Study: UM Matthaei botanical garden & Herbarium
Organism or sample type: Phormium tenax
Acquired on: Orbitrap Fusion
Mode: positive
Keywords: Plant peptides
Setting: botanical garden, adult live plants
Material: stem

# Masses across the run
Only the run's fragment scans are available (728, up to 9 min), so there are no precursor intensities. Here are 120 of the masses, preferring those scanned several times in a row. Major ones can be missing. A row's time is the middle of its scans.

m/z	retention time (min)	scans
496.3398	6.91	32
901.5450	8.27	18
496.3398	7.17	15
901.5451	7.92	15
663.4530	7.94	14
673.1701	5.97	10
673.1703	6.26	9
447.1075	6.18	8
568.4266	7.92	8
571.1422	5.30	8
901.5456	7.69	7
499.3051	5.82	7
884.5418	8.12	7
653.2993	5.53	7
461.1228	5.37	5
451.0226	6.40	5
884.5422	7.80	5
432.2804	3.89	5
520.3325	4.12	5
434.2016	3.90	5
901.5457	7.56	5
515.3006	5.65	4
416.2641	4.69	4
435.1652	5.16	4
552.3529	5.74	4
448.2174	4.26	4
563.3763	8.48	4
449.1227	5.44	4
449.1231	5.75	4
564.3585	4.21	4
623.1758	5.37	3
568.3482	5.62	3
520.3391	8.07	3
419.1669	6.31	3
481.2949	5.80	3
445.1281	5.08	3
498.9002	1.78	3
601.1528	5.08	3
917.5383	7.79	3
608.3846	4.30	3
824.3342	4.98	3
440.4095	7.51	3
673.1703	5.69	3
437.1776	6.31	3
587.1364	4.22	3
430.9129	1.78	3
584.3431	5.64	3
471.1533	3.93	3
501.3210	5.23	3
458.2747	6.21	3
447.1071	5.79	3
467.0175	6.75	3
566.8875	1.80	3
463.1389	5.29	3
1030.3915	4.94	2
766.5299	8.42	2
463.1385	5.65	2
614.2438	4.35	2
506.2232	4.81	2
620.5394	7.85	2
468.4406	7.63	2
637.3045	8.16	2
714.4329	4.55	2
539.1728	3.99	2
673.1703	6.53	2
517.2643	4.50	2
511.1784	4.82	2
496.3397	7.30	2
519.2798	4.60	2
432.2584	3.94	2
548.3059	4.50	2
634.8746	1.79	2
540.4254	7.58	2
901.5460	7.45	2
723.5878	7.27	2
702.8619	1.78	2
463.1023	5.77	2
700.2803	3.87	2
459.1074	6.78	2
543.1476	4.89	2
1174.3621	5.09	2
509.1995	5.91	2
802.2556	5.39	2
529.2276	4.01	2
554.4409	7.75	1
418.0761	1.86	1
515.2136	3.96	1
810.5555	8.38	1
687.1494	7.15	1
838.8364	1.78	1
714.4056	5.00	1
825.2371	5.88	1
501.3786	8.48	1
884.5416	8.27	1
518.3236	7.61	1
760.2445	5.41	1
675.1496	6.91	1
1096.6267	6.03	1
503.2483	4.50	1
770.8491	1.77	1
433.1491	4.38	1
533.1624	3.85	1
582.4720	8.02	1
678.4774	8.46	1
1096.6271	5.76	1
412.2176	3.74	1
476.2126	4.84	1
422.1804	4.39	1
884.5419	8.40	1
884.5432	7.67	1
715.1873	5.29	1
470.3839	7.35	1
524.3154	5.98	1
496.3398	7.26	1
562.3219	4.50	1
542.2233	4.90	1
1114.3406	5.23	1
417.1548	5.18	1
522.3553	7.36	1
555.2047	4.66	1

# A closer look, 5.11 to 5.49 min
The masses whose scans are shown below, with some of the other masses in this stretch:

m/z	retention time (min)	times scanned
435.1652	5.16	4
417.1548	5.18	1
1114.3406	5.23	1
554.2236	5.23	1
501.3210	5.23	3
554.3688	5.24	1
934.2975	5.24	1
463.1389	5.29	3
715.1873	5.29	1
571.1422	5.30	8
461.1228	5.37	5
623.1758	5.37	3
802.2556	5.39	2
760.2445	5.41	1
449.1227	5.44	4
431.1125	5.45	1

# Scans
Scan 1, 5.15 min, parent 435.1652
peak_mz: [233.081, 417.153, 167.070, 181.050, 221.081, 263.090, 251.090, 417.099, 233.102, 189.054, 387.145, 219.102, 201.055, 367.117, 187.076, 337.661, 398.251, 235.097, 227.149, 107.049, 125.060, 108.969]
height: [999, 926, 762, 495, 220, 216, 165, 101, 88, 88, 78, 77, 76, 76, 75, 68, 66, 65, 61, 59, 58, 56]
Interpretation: [M+H]+ of C22H26O9; a weak lead is Ciwujiatone, COc1cc(C(=O)C2COC(c3cc(OC)c(O)c(OC)c3)C2CO)cc(OC)c1O or something close to it. Estimated probability 0.52. Likely class: Furanoid lignans.
Structure candidates for C22H26O9 [M+H]+, most likely first: Ciwujiatone, COc1cc(C(=O)C2COC(c3cc(OC)c(O)c(OC)c3)C2CO)cc(OC)c1O (26%); COc1cc(C2OCC3C2COC3(O)c2cc(OC)c(O)c(OC)c2)cc(OC)c1O (in silico) (3%); other (71%)
Peak assignments: 107.049 C7H7O+; 125.060 C7H9O2+; 167.070 C9H11O3+; 181.050 C9H9O4+; 187.076 C12H11O2+; 189.054 C11H9O3+; 201.055 C12H9O3+; 219.102 C13H15O3+; 221.081 C12H13O4+; 233.081 C13H13O4+; 233.102 C10H17O6+; 235.097 C13H15O4+; 367.117 C21H19O6+; 387.145 C21H23O7+ (CH4O2 lost); 417.153 C22H25O8+ (H2O lost)

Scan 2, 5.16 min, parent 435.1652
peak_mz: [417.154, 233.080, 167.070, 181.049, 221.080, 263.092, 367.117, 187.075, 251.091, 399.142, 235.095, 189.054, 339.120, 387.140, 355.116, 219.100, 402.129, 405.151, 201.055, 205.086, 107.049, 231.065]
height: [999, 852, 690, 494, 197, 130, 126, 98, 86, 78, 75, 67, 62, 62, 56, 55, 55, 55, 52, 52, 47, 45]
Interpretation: [M+H]+ of C22H26O9; a weak lead is Ciwujiatone, COc1cc(C(=O)C2COC(c3cc(OC)c(O)c(OC)c3)C2CO)cc(OC)c1O or something close to it. Estimated probability 0.52. Likely class: Furanoid lignans.
Structure candidates for C22H26O9 [M+H]+, most likely first: Ciwujiatone, COc1cc(C(=O)C2COC(c3cc(OC)c(O)c(OC)c3)C2CO)cc(OC)c1O (26%); COc1cc(C2OCC3C2COC3(O)c2cc(OC)c(O)c(OC)c2)cc(OC)c1O (in silico) (3%); other (71%)
Peak assignments: 107.049 C7H7O+; 167.070 C9H11O3+; 181.049 C9H9O4+; 187.075 C12H11O2+; 189.054 C11H9O3+; 201.055 C12H9O3+; 205.086 C12H13O3+; 221.080 C12H13O4+; 231.065 C13H11O4+; 233.080 C13H13O4+; 251.091 C13H15O5+; 263.092 C14H15O5+; 355.116 C20H19O6+; 367.117 C21H19O6+; 399.142 C22H23O7+ (2 H2O lost); 417.154 C22H25O8+ (H2O lost)

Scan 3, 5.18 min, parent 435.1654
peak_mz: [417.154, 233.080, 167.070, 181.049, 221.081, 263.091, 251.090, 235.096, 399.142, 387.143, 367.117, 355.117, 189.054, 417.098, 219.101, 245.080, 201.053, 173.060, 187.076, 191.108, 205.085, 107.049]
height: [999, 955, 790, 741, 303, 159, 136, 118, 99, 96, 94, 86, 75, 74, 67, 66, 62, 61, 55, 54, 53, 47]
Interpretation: [M+H]+ of C22H26O9; a weak lead is Ciwujiatone, COc1cc(C(=O)C2COC(c3cc(OC)c(O)c(OC)c3)C2CO)cc(OC)c1O or something close to it. Estimated probability 0.52. Likely class: Furanoid lignans.
Structure candidates for C22H26O9 [M+H]+, most likely first: Ciwujiatone, COc1cc(C(=O)C2COC(c3cc(OC)c(O)c(OC)c3)C2CO)cc(OC)c1O (27%); COc1cc(C2OCC3C2COC3(O)c2cc(OC)c(O)c(OC)c2)cc(OC)c1O (in silico) (3%); other (70%)
Peak assignments: 107.049 C7H7O+; 167.070 C9H11O3+; 173.060 C11H9O2+; 181.049 C9H9O4+; 187.076 C12H11O2+; 189.054 C11H9O3+; 191.108 C12H15O2+; 219.101 C13H15O3+; 221.081 C12H13O4+; 233.080 C13H13O4+; 235.096 C13H15O4+; 245.080 C14H13O4+; 251.090 C13H15O5+; 263.091 C14H15O5+; 355.117 C20H19O6+; 367.117 C21H19O6+; 387.143 C21H23O7+ (CH4O2 lost); 399.142 C22H23O7+ (2 H2O lost); 417.154 C22H25O8+ (H2O lost)

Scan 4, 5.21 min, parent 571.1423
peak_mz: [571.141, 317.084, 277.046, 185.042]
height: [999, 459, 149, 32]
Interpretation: [M+Na]+ of C26H28O13; a weak lead is Rubiadinprimeveroside, Cc1c(OC2OC(COC3OCC(O)C(O)C3O)C(O)C(O)C2O)cc2c(c1O)C(=O)c1ccccc1C2=O or something close to it. Estimated probability 0.52. Likely class: Anthracenes.
Structure candidates for C26H28O13 [M+Na]+, most likely first: Rubiadinprimeveroside, Cc1c(OC2OC(COC3OCC(O)C(O)C3O)C(O)C(O)C2O)cc2c(c1O)C(=O)c1ccccc1C2=O (12%); Cc1cc(O)c2c(c1)C(=O)c1cccc(OC3OC(COC4OCC(O)C(O)C4O)C(O)C(O)C3O)c1C2=O (4%); other (84%)
Peak assignments: 185.042 C6H10NaO5+; 277.046 C15H10NaO4+; 317.084 C11H18NaO9+; 571.141 C26H28NaO13+ (precursor)

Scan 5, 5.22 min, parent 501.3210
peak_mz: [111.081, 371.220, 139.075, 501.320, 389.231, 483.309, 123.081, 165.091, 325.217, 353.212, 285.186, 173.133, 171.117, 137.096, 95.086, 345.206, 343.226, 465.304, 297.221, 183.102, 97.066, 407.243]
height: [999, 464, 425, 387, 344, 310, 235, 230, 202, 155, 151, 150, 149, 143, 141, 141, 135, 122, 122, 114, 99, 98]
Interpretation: The ion is C30H45O6+. Estimated probability 1.00. Likely class: Steroids and steroid derivatives.
Peak assignments: 95.086 C7H11+; 97.066 C6H9O+; 111.081 C7H11O+; 123.081 C8H11O+; 137.096 C9H13O+; 139.075 C8H11O2+; 165.091 C10H13O2+; 171.117 C13H15+; 173.133 C13H17+; 183.102 C10H15O3+; 285.186 C19H25O2+; 297.221 C21H29O+; 325.217 C22H29O2+; 343.226 C22H31O3+; 345.206 C21H29O4+; 353.212 C23H29O3+; 371.220 C23H31O4+; 389.231 C23H33O5+; 407.243 C23H35O6+ (C7H10 lost); 483.309 C30H43O5+ (H2O lost); 501.320 C30H45O6+ (precursor)

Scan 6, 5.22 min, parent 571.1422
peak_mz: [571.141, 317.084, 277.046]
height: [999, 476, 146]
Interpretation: [M+Na]+ of C26H28O13; a weak lead is Rubiadinprimeveroside, Cc1c(OC2OC(COC3OCC(O)C(O)C3O)C(O)C(O)C2O)cc2c(c1O)C(=O)c1ccccc1C2=O or something close to it. Estimated probability 0.52. Likely class: Anthracenes.
Structure candidates for C26H28O13 [M+Na]+, most likely first: Rubiadinprimeveroside, Cc1c(OC2OC(COC3OCC(O)C(O)C3O)C(O)C(O)C2O)cc2c(c1O)C(=O)c1ccccc1C2=O (12%); Cc1cc(O)c2c(c1)C(=O)c1cccc(OC3OC(COC4OCC(O)C(O)C4O)C(O)C(O)C3O)c1C2=O (4%); other (84%)
Peak assignments: 277.046 C15H10NaO4+; 317.084 C11H18NaO9+; 571.141 C26H28NaO13+ (precursor)

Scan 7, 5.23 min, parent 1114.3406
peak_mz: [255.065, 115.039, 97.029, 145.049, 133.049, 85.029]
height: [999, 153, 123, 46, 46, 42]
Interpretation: [2M+NH4]+ of C26H28O13; a weak lead is Rubiadinprimeveroside, Cc1c(OC2OC(COC3OCC(O)C(O)C3O)C(O)C(O)C2O)cc2c(c1O)C(=O)c1ccccc1C2=O or something close to it. Estimated probability 0.51. Likely class: Anthracenes. Another ion of the same compound would help confirm this.
Peak assignments: 85.029 C4H5O2+; 97.029 C5H5O2+; 115.039 C5H7O3+; 133.049 C5H9O4+; 145.049 C6H9O4+; 255.065 C15H11O4+

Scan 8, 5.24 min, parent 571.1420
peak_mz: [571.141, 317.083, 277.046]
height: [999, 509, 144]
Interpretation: [M+Na]+ of C26H28O13; a weak lead is Rubiadinprimeveroside, Cc1c(OC2OC(COC3OCC(O)C(O)C3O)C(O)C(O)C2O)cc2c(c1O)C(=O)c1ccccc1C2=O or something close to it. Estimated probability 0.52. Likely class: Anthracenes.
Structure candidates for C26H28O13 [M+Na]+, most likely first: Rubiadinprimeveroside, Cc1c(OC2OC(COC3OCC(O)C(O)C3O)C(O)C(O)C2O)cc2c(c1O)C(=O)c1ccccc1C2=O (12%); Cc1cc(O)c2c(c1)C(=O)c1cccc(OC3OC(COC4OCC(O)C(O)C4O)C(O)C(O)C3O)c1C2=O (4%); other (84%)
Peak assignments: 277.046 C15H10NaO4+; 317.083 C11H18NaO9+; 571.141 C26H28NaO13+ (precursor)

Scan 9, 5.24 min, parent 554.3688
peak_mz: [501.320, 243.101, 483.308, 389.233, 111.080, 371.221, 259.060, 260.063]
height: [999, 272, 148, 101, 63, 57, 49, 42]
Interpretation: Ion formula probably C30H52NO8+. Estimated probability 0.75.
Peak assignments: 111.080 C7H11O+; 243.101 C15H15O3+; 259.060 C14H11O5+; 501.320 C30H45O6+ (2 H2O + NH3 lost)

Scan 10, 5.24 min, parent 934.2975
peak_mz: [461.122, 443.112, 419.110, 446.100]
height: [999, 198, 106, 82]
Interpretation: Ion formula probably C43H52NO22+. Another ion of the same compound would help confirm this. Estimated probability 0.66.
Peak assignments: 443.112 C26H19O7+; 446.100 C10H24NO18+; 461.122 C26H21O8+

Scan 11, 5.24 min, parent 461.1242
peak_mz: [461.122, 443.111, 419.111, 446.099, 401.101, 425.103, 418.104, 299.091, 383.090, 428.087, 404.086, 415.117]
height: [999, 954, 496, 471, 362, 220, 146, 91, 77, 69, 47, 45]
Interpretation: The ion is C26H21O8+. Estimated probability 0.98.
Peak assignments: 299.091 C17H15O5+; 383.090 C24H15O5+ (C2H6O3 lost); 401.101 C24H17O6+ (C2H4O2 lost); 415.117 C25H19O6+ (CH2O2 lost); 418.104 C24H18O7+•; 419.111 C24H19O7+ (C2H2O lost); 425.103 C26H17O6+ (2 H2O lost); 443.111 C26H19O7+ (H2O lost); 446.099 C25H18O8+•; 461.122 C26H21O8+ (precursor)

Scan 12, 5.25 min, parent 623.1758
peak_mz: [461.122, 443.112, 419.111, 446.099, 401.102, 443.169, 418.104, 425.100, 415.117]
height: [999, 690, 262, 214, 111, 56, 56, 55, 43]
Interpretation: C32H31O13+; most likely C32H30O13 as [M+H]+. No structure assigned. Estimated probability 0.91.
Peak assignments: 401.102 C24H17O6+; 415.117 C25H19O6+; 419.111 C24H19O7+; 443.112 C26H19O7+; 443.169 C24H27O8+; 446.099 C25H18O8+•; 461.122 C26H21O8+

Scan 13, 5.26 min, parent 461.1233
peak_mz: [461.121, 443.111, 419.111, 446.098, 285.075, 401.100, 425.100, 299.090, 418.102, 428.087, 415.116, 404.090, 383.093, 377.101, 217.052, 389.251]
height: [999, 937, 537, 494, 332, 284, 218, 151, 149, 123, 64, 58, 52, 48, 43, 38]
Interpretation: C26H21O8+; most likely C26H20O8 as [M+H]+. No structure assigned. Estimated probability 0.96.
Peak assignments: 285.075 C16H13O5+; 377.101 C22H17O6+ (C4H4O2 lost); 383.093 C24H15O5+ (C2H6O3 lost); 419.111 C24H19O7+ (C2H2O lost); 425.100 C26H17O6+ (2 H2O lost); 443.111 C26H19O7+ (H2O lost); 446.098 C25H18O8+•; 461.121 C26H21O8+ (precursor)

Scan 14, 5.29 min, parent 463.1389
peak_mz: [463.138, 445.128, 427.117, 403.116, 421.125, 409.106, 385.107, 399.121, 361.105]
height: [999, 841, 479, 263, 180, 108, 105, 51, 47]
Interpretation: C26H23O8+; most likely C26H22O8 as [M+H]+. No structure assigned. Estimated probability 0.95.
Structure candidates for C26H22O8 [M+H]+, most likely first: CC(=O)c1c(C)c(-c2c(C)c(C(C)=O)c(O)c3c(O)cc(O)cc23)c2cc(O)cc(O)c2c1O (46%); other (54%)
Peak assignments: 385.107 C24H17O5+ (C2H6O3 lost); 403.116 C24H19O6+ (C2H4O2 lost); 409.106 C26H17O5+ (3 H2O lost); 427.117 C26H19O6+ (2 H2O lost); 445.128 C26H21O7+ (H2O lost); 463.138 C26H23O8+ (precursor)

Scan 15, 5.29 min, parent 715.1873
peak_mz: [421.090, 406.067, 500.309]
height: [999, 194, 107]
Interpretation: C34H35O17+; most likely C34H34O17 as [M+H]+. No structure assigned. Estimated probability 0.71.
Structure candidates for C34H34O17 [M+H]+, most likely first: Bulbineloneside e, CC(=O)c1c(OC2OCC(O)C(OC3OC(CO)C(O)C(O)C3O)C2O)cc(O)c(-c2c(C)cc(O)c3c2C(=O)c2cccc(O)c2C3=O)c1O (39%); other (61%)
Peak assignments: 406.067 C22H14O8+•; 421.090 C23H17O8+

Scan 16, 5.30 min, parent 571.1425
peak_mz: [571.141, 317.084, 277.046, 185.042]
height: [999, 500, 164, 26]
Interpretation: [M+Na]+ of C26H28O13; a weak lead is Rubiadinprimeveroside, Cc1c(OC2OC(COC3OCC(O)C(O)C3O)C(O)C(O)C2O)cc2c(c1O)C(=O)c1ccccc1C2=O or something close to it. Estimated probability 0.52. Likely class: Anthracenes.
Structure candidates for C26H28O13 [M+Na]+, most likely first: Rubiadinprimeveroside, Cc1c(OC2OC(COC3OCC(O)C(O)C3O)C(O)C(O)C2O)cc2c(c1O)C(=O)c1ccccc1C2=O (12%); Cc1cc(O)c2c(c1)C(=O)c1cccc(OC3OC(COC4OCC(O)C(O)C4O)C(O)C(O)C3O)c1C2=O (4%); other (84%)
Peak assignments: 185.042 C6H10NaO5+; 277.046 C15H10NaO4+; 317.084 C11H18NaO9+; 571.141 C26H28NaO13+ (precursor)

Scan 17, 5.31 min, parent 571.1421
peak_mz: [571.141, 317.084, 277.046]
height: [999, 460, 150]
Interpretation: [M+Na]+ of C26H28O13; a weak lead is Rubiadinprimeveroside, Cc1c(OC2OC(COC3OCC(O)C(O)C3O)C(O)C(O)C2O)cc2c(c1O)C(=O)c1ccccc1C2=O or something close to it. Estimated probability 0.52. Likely class: Anthracenes.
Structure candidates for C26H28O13 [M+Na]+, most likely first: Rubiadinprimeveroside, Cc1c(OC2OC(COC3OCC(O)C(O)C3O)C(O)C(O)C2O)cc2c(c1O)C(=O)c1ccccc1C2=O (12%); Cc1cc(O)c2c(c1)C(=O)c1cccc(OC3OC(COC4OCC(O)C(O)C4O)C(O)C(O)C3O)c1C2=O (4%); other (84%)
Peak assignments: 277.046 C15H10NaO4+; 317.084 C11H18NaO9+; 571.141 C26H28NaO13+ (precursor)

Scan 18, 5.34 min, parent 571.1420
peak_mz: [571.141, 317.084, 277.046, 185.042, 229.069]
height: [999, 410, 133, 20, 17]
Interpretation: [M+Na]+ of C26H28O13; a weak lead is Rubiadinprimeveroside, Cc1c(OC2OC(COC3OCC(O)C(O)C3O)C(O)C(O)C2O)cc2c(c1O)C(=O)c1ccccc1C2=O or something close to it. Estimated probability 0.52. Likely class: Anthracenes.
Structure candidates for C26H28O13 [M+Na]+, most likely first: Rubiadinprimeveroside, Cc1c(OC2OC(COC3OCC(O)C(O)C3O)C(O)C(O)C2O)cc2c(c1O)C(=O)c1ccccc1C2=O (12%); Cc1cc(O)c2c(c1)C(=O)c1cccc(OC3OC(COC4OCC(O)C(O)C4O)C(O)C(O)C3O)c1C2=O (4%); other (84%)
Peak assignments: 185.042 C6H10NaO5+; 229.069 C8H14NaO6+; 277.046 C15H10NaO4+; 317.084 C11H18NaO9+; 571.141 C26H28NaO13+ (precursor)

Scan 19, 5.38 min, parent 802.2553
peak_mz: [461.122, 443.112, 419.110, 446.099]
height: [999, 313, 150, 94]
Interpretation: Ion formula probably C38H44NO18+. Estimated probability 0.66.
Peak assignments: 443.112 C26H19O7+; 446.099 C10H24NO18+; 461.122 C26H21O8+

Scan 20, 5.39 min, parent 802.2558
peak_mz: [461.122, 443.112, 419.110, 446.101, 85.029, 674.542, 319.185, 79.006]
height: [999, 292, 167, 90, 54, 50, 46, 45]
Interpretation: Ion formula probably C38H44NO18+. Estimated probability 0.66.
Peak assignments: 85.029 C4H5O2+; 443.112 C26H19O7+; 446.101 C10H24NO18+; 461.122 C26H21O8+

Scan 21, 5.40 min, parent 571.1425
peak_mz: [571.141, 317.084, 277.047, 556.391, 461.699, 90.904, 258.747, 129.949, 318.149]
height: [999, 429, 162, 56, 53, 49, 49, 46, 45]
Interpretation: Ion formula probably C26H28NaO13+. Estimated probability 0.86.
Structure candidates for C26H28O13 [M+Na]+, most likely first: Ambonin, O=c1c(-c2ccc(O)cc2)coc2cc(OC3OC(COC4OCC(O)(CO)C4O)C(O)C(O)C3O)ccc12 (17%); O=c1c(-c2ccc(O)cc2)coc2cc(OC3OC(COC4OCC(O)C(O)C4O)C(O)C(O)C3O)ccc12 (4%); COc1c(OC2OC(COC3OCC(O)C(O)C3O)C(O)C(O)C2O)ccc2c1C(=O)c1ccccc1C2=O (4%); other (75%)
Peak assignments: 277.047 C15H10NaO4+; 317.084 C11H18NaO9+; 571.141 C26H28NaO13+ (precursor)

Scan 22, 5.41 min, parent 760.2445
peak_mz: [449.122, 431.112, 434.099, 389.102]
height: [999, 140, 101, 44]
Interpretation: Ion formula probably C36H42NO17+. Estimated probability 0.67.
Peak assignments: 389.102 C23H17O6+; 431.112 C25H19O7+; 434.099 C24H18O8+•; 449.122 C25H21O8+

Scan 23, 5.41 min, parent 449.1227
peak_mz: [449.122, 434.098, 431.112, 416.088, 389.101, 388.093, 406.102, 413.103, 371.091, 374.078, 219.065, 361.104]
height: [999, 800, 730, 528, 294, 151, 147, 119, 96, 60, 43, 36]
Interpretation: C25H21O8+; most likely C25H20O8 as [M+H]+. No structure assigned. Estimated probability 0.89.
Peak assignments: 219.065 C12H11O4+; 371.091 C23H15O5+ (C2H6O3 lost); 388.093 C23H16O6+•; 389.101 C23H17O6+ (C2H4O2 lost); 413.103 C25H17O6+ (2 H2O lost); 416.088 C24H16O7+•; 431.112 C25H19O7+ (H2O lost); 434.098 C24H18O8+•; 449.122 C25H21O8+ (precursor)

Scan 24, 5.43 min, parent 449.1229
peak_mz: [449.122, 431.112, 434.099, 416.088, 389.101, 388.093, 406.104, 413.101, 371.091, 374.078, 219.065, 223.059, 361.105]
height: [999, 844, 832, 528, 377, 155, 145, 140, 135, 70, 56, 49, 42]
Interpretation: C25H21O8+; most likely C25H20O8 as [M+H]+. No structure assigned. Estimated probability 0.89.
Peak assignments: 219.065 C12H11O4+; 223.059 C11H11O5+; 371.091 C23H15O5+ (C2H6O3 lost); 388.093 C23H16O6+•; 389.101 C23H17O6+ (C2H4O2 lost); 406.104 C23H18O7+•; 413.101 C25H17O6+ (2 H2O lost); 416.088 C24H16O7+•; 431.112 C25H19O7+ (H2O lost); 434.099 C24H18O8+•; 449.122 C25H21O8+ (precursor)

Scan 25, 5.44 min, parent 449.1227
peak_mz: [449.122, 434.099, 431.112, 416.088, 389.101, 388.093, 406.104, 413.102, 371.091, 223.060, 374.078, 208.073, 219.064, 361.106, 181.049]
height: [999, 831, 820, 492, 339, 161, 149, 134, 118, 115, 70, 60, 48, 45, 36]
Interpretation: C25H21O8+; most likely C25H20O8 as [M+H]+. No structure assigned. Estimated probability 0.89.
Peak assignments: 181.049 C9H9O4+; 219.064 C12H11O4+; 223.060 C11H11O5+; 361.106 C22H17O5+ (C3H4O3 lost); 371.091 C23H15O5+ (C2H6O3 lost); 388.093 C23H16O6+•; 389.101 C23H17O6+ (C2H4O2 lost); 406.104 C23H18O7+•; 413.102 C25H17O6+ (2 H2O lost); 416.088 C24H16O7+•; 431.112 C25H19O7+ (H2O lost); 434.099 C24H18O8+•; 449.122 C25H21O8+ (precursor)

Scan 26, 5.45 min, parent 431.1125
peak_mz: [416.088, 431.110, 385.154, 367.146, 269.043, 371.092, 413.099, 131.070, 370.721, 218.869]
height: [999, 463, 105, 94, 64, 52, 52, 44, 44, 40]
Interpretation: Comes out with scan 23, and the two masses fit one molecule, C25H20O8, as [M+H]+ there and [M+H-H2O]+ here. So this ion is probably C25H19O7+.
Peak assignments: 371.092 C23H15O5+ (C2H4O2 lost); 416.088 C24H16O7+•; 431.110 C25H19O7+ (precursor)

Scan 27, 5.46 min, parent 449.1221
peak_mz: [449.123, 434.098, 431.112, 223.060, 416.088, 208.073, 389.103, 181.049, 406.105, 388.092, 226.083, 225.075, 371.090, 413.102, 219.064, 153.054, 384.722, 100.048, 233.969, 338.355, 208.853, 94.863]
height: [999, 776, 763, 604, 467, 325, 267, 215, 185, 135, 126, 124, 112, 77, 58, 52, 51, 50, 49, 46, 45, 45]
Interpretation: C25H21O8+; most likely C25H20O8 as [M+H]+. No structure assigned. Estimated probability 0.86.
Peak assignments: 153.054 C8H9O3+; 181.049 C9H9O4+; 208.073 C11H12O4+•; 219.064 C12H11O4+; 223.060 C11H11O5+; 225.075 C11H13O5+; 226.083 C11H14O5+•; 371.090 C23H15O5+ (C2H6O3 lost); 389.103 C23H17O6+ (C2H4O2 lost); 406.105 C23H18O7+•; 413.102 C25H17O6+ (2 H2O lost); 416.088 C24H16O7+•; 431.112 C25H19O7+ (H2O lost); 434.098 C24H18O8+•; 449.123 C25H21O8+ (precursor)

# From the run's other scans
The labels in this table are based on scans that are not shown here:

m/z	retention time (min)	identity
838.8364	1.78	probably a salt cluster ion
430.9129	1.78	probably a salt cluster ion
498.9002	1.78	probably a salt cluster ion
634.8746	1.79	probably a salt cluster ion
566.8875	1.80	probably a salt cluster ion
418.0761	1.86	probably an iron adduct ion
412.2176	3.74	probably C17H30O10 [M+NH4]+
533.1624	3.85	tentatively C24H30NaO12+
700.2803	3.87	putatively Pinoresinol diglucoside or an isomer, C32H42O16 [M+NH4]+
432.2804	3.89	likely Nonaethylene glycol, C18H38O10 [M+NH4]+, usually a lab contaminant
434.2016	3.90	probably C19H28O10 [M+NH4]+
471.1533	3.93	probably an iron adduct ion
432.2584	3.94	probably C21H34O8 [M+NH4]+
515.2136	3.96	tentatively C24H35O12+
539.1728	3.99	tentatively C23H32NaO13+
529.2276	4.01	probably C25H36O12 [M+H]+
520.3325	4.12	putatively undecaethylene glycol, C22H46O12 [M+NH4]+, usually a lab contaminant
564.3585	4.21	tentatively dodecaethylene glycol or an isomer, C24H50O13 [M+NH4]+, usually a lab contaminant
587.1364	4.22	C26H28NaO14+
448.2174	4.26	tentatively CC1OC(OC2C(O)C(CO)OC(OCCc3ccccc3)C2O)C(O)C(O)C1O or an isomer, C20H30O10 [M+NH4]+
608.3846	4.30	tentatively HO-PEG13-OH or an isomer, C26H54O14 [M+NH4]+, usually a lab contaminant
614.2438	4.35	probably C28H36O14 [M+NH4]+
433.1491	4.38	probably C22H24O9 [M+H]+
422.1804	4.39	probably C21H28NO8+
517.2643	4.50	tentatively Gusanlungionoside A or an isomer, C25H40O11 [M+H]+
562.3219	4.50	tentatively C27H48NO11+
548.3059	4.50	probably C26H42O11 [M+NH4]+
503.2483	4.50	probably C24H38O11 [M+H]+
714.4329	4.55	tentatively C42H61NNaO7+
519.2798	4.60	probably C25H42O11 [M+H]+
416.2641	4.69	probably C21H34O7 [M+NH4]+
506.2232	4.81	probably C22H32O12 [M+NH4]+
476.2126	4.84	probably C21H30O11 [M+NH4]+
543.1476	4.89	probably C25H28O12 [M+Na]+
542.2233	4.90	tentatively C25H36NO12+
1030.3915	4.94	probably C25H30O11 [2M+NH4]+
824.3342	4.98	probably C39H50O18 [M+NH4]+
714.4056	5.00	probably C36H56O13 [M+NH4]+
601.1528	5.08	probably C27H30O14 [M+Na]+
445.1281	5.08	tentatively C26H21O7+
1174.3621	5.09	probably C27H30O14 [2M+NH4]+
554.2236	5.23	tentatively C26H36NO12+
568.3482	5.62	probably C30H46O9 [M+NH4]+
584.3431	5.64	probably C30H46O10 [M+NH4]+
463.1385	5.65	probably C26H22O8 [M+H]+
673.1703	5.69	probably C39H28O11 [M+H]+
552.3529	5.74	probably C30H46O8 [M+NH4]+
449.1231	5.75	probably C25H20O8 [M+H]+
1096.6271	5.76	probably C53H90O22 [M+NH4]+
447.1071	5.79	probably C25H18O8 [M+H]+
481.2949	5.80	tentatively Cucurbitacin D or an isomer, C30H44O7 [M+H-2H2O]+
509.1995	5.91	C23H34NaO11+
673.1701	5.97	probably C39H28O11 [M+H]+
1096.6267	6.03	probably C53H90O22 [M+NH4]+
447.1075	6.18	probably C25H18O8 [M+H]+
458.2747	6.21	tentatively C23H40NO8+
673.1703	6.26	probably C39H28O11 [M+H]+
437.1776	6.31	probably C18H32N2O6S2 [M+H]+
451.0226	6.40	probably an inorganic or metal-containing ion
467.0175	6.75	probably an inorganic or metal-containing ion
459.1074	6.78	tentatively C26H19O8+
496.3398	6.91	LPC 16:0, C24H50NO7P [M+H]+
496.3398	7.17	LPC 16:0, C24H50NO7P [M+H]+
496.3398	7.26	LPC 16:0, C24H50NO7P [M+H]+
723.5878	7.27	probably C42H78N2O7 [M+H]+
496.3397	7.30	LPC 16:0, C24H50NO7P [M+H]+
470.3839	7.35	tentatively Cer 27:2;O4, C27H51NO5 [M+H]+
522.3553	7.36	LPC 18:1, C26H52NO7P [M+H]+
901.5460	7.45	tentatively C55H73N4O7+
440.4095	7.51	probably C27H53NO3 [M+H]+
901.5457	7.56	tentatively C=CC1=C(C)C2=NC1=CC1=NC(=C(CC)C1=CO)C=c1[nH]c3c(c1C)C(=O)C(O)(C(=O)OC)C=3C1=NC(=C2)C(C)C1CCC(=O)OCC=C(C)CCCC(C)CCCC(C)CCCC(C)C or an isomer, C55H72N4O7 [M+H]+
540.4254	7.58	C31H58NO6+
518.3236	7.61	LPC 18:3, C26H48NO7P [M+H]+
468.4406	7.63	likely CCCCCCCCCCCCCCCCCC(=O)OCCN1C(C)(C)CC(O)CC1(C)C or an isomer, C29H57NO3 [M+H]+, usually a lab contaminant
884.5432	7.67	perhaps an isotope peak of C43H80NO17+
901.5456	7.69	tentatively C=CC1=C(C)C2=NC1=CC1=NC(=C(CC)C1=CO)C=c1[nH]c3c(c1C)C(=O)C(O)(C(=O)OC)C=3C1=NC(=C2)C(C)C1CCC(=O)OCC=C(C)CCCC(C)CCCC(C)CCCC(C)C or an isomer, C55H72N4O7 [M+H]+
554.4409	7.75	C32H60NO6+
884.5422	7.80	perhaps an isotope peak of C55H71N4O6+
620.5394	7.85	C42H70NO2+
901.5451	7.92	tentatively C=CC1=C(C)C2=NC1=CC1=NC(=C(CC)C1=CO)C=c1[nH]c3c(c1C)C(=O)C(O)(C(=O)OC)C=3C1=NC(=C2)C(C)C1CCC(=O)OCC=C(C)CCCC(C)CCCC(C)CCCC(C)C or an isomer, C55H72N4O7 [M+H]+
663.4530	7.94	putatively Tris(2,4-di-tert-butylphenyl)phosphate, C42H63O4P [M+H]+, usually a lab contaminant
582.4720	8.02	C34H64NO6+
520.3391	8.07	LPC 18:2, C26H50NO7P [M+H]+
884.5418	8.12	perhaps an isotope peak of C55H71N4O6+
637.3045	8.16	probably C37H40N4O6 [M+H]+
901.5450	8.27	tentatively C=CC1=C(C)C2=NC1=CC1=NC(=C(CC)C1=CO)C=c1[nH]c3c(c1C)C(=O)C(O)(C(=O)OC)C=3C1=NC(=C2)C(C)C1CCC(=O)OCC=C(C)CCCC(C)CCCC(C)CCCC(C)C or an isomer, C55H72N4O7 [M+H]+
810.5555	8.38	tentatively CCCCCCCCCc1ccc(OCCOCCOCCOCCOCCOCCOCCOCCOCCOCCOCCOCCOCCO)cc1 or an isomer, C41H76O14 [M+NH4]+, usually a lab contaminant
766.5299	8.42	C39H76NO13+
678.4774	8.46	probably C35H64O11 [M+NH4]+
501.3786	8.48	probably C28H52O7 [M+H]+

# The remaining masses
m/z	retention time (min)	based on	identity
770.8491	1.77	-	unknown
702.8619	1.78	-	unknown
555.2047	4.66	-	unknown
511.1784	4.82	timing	probably [M+Na]+ of the molecule that gives 506.2232 (C22H32O12)
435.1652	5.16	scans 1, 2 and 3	tentatively Ciwujiatone or an isomer, C22H26O9 [M+H]+
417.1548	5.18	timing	probably [M+H-H2O]+ of the molecule that gives 435.1652 (tentatively Ciwujiatone or an isomer)
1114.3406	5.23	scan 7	tentatively Rubiadinprimeveroside or an isomer, C26H28O13 [2M+NH4]+
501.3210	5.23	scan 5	C30H45O6+
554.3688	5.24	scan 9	tentatively C30H52NO8+
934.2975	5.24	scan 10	tentatively C43H52NO22+
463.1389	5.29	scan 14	probably C26H22O8 [M+H]+
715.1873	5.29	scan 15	probably C34H34O17 [M+H]+
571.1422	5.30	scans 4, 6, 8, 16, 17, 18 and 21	tentatively Rubiadinprimeveroside or an isomer, C26H28O13 [M+Na]+
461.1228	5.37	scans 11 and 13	probably C26H20O8 [M+H]+
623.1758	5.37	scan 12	probably C32H30O13 [M+H]+
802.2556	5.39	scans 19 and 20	tentatively C38H44NO18+
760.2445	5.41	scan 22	tentatively C36H42NO17+
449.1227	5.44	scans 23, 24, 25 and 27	probably C25H20O8 [M+H]+
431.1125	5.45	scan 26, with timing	probably [M+H-H2O]+ of the molecule that gives 449.1227 (C25H20O8)
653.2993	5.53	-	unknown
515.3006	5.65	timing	probably [M+H-2H2O]+ of the molecule that gives 568.3482 (C30H46O9)
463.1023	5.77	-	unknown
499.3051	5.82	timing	probably [M+H-H2O]+ of the molecule that gives 481.2949 (tentatively Cucurbitacin D or an isomer)
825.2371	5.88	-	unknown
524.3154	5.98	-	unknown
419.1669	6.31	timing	probably [M+H-H2O]+ of the molecule that gives 437.1776 (C18H32N2O6S2)
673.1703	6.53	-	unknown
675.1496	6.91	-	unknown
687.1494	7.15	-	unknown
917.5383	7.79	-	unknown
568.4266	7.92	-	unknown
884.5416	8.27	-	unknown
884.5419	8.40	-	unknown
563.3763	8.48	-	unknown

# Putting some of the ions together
- At 4.81 min, 2 masses probably come from one molecule, C22H32O12: 506.2232 [M+NH4]+ and 511.1784 [M+Na]+.
- At 5.16 min, 2 masses probably come from one molecule, tentatively Ciwujiatone or an isomer (C22H26O9): 435.1652 [M+H]+ and 417.1548 [M+H-H2O]+.
- At 5.44 min, 2 masses probably come from one molecule, C25H20O8: 449.1227 [M+H]+ and 431.1125 [M+H-H2O]+.
- At 5.62 min, 2 masses probably come from one molecule, C30H46O9: 568.3482 [M+NH4]+ and 515.3006 [M+H-2H2O]+.
- At 5.80 min, 2 masses probably come from one molecule, tentatively Cucurbitacin D or an isomer (C30H44O7): 481.2949 [M+H-2H2O]+ and 499.3051 [M+H-H2O]+.
- At 6.31 min, 2 masses probably come from one molecule, C18H32N2O6S2: 437.1776 [M+H]+ and 419.1669 [M+H-H2O]+.